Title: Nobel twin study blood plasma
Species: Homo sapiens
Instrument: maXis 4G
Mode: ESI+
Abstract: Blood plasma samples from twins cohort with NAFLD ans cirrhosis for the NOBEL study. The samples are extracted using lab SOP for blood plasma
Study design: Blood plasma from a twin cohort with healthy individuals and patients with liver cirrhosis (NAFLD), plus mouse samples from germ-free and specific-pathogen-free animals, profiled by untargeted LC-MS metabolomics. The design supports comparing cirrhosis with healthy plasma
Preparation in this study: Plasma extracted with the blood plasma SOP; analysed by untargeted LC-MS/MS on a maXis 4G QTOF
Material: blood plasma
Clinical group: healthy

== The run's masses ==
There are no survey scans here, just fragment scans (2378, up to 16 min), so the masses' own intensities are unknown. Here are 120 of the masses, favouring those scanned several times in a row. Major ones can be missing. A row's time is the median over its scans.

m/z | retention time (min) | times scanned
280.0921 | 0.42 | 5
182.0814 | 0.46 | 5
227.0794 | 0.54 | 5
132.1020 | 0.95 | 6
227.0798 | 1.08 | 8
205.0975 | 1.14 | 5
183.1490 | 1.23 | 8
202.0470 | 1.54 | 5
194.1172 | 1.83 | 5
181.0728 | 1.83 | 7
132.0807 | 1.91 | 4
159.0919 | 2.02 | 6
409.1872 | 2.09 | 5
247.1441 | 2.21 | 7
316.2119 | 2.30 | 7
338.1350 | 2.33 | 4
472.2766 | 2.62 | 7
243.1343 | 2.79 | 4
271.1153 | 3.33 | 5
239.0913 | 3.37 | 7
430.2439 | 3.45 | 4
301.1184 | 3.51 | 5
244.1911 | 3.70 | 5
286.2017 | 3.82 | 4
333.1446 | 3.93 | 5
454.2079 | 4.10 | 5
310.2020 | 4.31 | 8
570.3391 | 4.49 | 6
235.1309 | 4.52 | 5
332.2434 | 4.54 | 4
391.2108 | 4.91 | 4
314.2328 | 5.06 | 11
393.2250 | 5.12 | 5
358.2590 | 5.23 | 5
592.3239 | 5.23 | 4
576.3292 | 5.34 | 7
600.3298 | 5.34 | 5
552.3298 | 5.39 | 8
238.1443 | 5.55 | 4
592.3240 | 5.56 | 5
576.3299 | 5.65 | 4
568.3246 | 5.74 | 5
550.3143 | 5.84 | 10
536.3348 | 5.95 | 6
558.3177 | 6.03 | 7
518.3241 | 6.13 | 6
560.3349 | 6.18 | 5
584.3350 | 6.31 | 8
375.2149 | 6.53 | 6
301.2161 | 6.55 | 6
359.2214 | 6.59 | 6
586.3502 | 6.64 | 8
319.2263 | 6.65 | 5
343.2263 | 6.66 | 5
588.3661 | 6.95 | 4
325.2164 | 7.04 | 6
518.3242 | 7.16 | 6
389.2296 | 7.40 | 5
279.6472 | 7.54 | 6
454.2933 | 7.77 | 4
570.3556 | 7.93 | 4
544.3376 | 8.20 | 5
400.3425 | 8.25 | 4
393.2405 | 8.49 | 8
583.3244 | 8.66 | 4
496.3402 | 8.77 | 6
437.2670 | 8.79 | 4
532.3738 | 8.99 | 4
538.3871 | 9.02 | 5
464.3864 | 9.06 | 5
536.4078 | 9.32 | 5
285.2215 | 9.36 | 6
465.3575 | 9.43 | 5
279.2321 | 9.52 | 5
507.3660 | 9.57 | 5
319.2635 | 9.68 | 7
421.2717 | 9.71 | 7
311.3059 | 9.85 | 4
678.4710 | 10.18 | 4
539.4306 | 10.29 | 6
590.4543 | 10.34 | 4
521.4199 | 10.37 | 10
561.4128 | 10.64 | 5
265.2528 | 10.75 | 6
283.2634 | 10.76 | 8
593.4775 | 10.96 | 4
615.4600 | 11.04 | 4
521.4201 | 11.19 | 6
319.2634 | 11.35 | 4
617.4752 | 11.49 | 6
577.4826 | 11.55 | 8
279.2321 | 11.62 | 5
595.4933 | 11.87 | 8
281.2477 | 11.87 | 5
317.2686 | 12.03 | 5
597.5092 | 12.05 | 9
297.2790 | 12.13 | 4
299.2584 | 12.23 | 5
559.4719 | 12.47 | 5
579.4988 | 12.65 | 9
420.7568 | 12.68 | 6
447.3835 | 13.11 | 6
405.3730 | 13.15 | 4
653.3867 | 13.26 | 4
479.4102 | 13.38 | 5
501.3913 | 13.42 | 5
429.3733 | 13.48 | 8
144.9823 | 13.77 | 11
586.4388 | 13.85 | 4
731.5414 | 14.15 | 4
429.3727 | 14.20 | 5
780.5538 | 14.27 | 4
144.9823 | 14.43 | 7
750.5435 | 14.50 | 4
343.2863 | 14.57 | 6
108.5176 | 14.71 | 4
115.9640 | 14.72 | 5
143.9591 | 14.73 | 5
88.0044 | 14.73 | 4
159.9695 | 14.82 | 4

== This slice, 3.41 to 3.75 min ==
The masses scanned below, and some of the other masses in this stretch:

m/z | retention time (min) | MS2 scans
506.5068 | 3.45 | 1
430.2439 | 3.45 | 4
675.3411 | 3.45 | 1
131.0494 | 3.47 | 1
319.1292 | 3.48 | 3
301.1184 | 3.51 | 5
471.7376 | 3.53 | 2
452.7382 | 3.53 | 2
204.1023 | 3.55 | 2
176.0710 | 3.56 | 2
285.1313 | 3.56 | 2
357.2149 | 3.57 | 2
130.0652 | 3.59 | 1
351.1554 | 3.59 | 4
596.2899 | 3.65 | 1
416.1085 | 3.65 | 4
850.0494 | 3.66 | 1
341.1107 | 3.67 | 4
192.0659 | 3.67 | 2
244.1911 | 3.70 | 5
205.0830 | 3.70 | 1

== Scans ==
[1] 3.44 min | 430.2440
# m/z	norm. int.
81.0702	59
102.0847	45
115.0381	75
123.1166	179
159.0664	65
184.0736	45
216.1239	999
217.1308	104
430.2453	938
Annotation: Likely formula C21H35NO8 ([M+H]+, ion C21H36NO8+).
Peak assignments:
- 81.0702 C6H9+
- 115.0381 C5H7O3+
- 123.1166 C9H15+
- 216.1239 C10H18NO4+
- 430.2453 C21H36NO8+ precursor
Chance of each structure for C21H35NO8 [M+H]+:
- COC(=O)CCC(=O)OCCN1C(C)(C)CC(OC(=O)CCC(=O)OC)CC1(C)C (52%)
- none of these (48%)

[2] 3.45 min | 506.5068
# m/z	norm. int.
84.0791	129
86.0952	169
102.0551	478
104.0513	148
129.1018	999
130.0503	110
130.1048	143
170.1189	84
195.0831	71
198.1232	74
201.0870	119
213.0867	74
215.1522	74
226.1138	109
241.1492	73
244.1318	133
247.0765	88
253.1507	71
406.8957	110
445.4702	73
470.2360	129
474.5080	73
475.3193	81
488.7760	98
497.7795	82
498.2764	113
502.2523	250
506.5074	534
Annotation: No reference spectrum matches. No formula scored well. Low-mass fragments fit 130.0503 C5H8NO3+, 102.0551 C4H8NO2+.

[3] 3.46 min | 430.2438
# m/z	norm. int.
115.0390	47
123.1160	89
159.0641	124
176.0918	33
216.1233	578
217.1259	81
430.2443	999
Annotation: Likely formula C21H35NO8 ([M+H]+, ion C21H36NO8+). Likely class: Carboxylic acids and derivatives.
Peak assignments:
- 115.0390 C5H7O3+
- 123.1160 C9H15+
- 176.0918 C7H14NO4+
- 216.1233 C10H18NO4+
- 430.2443 C21H36NO8+ precursor
Chance of each structure for C21H35NO8 [M+H]+:
- COC(=O)CCC(=O)OCCN1C(C)(C)CC(OC(=O)CCC(=O)OC)CC1(C)C (54%)
- none of these (46%)

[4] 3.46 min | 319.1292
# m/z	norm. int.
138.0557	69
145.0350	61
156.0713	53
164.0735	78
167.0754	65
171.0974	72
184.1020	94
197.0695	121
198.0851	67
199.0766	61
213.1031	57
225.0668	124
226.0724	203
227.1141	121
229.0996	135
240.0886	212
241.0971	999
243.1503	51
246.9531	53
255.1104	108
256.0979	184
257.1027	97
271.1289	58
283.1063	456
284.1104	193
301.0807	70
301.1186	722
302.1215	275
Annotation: Ion formula C16H19N2O5+; adduct and structure open. This ion alone may not settle the call.
Peak assignments:
- 138.0557 C7H8NO2+
- 213.1031 C13H13N2O+
- 225.0668 C13H9N2O2+
- 240.0886 C14H12N2O2+•
- 241.0971 C14H13N2O2+
- 255.1104 C12H17NO5+•
- 256.0979 C15H14NO3+
- 301.1186 C16H17N2O4+

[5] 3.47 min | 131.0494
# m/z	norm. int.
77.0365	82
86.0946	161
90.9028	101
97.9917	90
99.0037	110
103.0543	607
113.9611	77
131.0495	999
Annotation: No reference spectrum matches. No formula scored well. Mass differences fit CO to 103.0543. Low-mass fragments fit 103.0543 C8H7+.

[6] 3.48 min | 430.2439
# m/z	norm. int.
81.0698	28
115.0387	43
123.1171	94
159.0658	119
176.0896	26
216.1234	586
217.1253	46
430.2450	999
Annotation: Likely formula C21H35NO8 ([M+H]+, ion C21H36NO8+). Likely class: Carboxylic acids and derivatives.
Peak assignments:
- 81.0698 C6H9+
- 115.0387 C5H7O3+
- 123.1171 C9H15+
- 159.0658 C7H11O4+
- 216.1234 C10H18NO4+
- 430.2450 C21H36NO8+ precursor
Chance of each structure for C21H35NO8 [M+H]+:
- COC(=O)CCC(=O)OCCN1C(C)(C)CC(OC(=O)CCC(=O)OC)CC1(C)C (55%)
- none of these (45%)

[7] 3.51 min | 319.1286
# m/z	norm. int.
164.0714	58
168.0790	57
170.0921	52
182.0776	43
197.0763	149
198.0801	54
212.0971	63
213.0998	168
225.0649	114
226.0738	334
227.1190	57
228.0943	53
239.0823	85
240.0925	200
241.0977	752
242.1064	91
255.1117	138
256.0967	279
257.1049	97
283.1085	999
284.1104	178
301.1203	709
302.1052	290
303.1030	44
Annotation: Likely formula C16H18N2O5 ([M+H]+, ion C16H19N2O5+).
Peak assignments:
- 164.0714 C9H10NO2+
- 213.0998 C10H15NO4+•
- 226.0738 C13H10N2O2+•
- 227.1190 C14H15N2O+
- 239.0823 C14H11N2O2+
- 241.0977 C14H13N2O2+
- 256.0967 C15H14NO3+
- 283.1085 C16H15N2O3+
Chance of each structure for C16H18N2O5 [M+H]+:
- C=CC1=C(C)C(=O)NC1(O)C=C1NC(=O)C(CCC(=O)O)=C1C (19%)
- C=CC1=C(C)C(=O)NC1=CC1(O)NC(=O)C(CCC(=O)O)=C1C (8%)
- C=CC1=C(C)C(O)(C=C2NC(=O)C(CCC(=O)O)=C2C)NC1=O (6%)
- none of these (67%)

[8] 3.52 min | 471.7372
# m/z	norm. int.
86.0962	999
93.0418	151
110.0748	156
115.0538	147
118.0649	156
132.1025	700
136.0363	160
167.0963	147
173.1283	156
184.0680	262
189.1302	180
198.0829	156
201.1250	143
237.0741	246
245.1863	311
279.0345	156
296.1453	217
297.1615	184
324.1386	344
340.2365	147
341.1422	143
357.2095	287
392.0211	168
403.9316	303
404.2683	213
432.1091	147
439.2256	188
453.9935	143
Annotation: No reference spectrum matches. No formula scored well. Low-mass fragments fit 173.1283 C8H17N2O2+, 132.1025 C6H14NO2+, 118.0649 C8H8N+, 86.0962 C5H12N+.

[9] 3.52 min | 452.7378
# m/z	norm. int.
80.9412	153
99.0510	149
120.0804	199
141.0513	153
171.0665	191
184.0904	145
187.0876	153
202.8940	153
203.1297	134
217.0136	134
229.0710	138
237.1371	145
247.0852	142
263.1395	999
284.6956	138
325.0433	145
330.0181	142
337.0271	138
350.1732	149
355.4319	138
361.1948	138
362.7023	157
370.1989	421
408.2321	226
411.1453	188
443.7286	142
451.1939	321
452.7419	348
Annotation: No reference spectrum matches. No formula scored well. Low-mass fragments fit 171.0665 C9H7N4+, 120.0804 C8H10N+.

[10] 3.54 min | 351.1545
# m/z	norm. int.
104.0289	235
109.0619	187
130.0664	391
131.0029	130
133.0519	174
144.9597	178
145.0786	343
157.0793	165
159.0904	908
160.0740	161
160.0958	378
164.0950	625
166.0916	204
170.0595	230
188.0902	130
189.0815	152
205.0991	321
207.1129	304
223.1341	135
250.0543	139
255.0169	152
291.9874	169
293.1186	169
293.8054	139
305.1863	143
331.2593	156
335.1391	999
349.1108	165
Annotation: Best ion formula, uncertain: C17H23N2O6+. This scan alone may not settle the call.

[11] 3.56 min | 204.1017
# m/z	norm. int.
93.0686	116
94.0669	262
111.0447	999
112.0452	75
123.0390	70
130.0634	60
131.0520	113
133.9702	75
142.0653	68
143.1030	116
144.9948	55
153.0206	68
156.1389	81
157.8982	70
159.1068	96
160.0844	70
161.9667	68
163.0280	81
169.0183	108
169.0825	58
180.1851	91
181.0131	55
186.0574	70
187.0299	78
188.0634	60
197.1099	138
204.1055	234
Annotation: Best ion formula, uncertain: C12H14NO2+.
Peak assignments:
- 111.0447 C6H7O2+
- 142.0653 C10H8N+

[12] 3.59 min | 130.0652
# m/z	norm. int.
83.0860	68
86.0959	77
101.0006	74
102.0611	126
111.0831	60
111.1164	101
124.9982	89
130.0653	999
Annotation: Best ion formula, uncertain: C9H8N+.

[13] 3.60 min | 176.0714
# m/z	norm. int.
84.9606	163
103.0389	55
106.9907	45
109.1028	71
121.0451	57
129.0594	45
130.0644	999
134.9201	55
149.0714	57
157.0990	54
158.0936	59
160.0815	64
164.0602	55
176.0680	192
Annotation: Likely formula C10H9NO2 ([M+H]+, ion C10H10NO2+). This scan alone may not settle the call.
Peak assignments:
- 130.0644 C9H8N+

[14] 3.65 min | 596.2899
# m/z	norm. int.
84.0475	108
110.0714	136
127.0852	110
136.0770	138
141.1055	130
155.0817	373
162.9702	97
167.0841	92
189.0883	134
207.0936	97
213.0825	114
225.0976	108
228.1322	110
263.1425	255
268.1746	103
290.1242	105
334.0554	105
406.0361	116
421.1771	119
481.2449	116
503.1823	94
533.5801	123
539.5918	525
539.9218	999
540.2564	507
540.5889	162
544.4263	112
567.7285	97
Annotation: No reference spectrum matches. No formula scored well. Low-mass fragments fit 155.0817 C7H11N2O2+, 110.0714 C5H8N3+.

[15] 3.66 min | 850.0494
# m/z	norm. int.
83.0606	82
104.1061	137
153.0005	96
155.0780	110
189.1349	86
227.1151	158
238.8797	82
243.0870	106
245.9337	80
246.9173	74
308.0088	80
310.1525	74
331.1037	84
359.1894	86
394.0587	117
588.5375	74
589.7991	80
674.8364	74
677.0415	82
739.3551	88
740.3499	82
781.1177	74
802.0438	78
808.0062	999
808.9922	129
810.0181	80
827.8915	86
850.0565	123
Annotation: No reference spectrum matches. No formula scored well. Low-mass fragments fit 83.0606 C4H7N2+.

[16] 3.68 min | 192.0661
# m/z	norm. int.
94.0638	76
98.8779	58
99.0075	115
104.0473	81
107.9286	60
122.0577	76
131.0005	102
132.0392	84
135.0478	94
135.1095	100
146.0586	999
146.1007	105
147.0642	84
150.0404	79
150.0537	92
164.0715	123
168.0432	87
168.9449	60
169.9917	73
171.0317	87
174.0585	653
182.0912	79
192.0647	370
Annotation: Best ion formula, uncertain: C10H10NO3+.

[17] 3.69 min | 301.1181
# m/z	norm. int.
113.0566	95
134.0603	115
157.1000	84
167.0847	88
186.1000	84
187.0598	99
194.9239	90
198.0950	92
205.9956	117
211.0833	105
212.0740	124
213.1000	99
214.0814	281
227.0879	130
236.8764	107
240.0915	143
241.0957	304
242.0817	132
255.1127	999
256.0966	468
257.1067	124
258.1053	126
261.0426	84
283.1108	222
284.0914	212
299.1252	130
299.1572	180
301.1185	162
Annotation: Likely formula C16H16N2O4 ([M+H]+, ion C16H17N2O4+).
Peak assignments:
- 134.0603 C8H8NO+
- 167.0847 C13H11+
- 211.0833 C10H13NO4+•
- 242.0817 C14H12NO3+
- 255.1127 C15H15N2O2+
- 256.0966 C15H14NO3+
- 284.0914 C16H14NO4+
- 301.1185 C16H17N2O4+ precursor

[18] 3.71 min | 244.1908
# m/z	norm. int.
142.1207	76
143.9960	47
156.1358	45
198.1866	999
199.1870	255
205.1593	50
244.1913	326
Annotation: Ion formula C13H26NO3+; adduct and structure open. This scan alone may not settle the call.

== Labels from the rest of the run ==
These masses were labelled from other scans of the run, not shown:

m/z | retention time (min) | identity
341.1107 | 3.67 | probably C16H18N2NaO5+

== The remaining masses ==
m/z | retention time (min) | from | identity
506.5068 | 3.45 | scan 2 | unassigned
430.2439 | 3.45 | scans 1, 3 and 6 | probably C21H35NO8 [M+H]+
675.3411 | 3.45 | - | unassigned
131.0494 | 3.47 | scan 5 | unassigned
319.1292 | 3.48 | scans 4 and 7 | probably C16H18N2O5 [M+H]+
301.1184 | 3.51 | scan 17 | probably C16H16N2O4 [M+H]+
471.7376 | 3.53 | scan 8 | unassigned
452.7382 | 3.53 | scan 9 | unassigned
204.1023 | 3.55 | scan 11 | tentatively C12H14NO2+
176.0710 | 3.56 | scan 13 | probably C10H9NO2 [M+H]+
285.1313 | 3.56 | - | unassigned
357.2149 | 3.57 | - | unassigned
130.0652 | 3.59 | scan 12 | tentatively C9H8N+
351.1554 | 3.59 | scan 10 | tentatively C17H23N2O6+
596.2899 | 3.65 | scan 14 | unassigned
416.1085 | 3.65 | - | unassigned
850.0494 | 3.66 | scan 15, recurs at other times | unassigned (perhaps background, or a peak's tail)
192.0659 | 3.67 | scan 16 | tentatively C10H10NO3+
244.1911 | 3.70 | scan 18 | probably C13H26NO3+
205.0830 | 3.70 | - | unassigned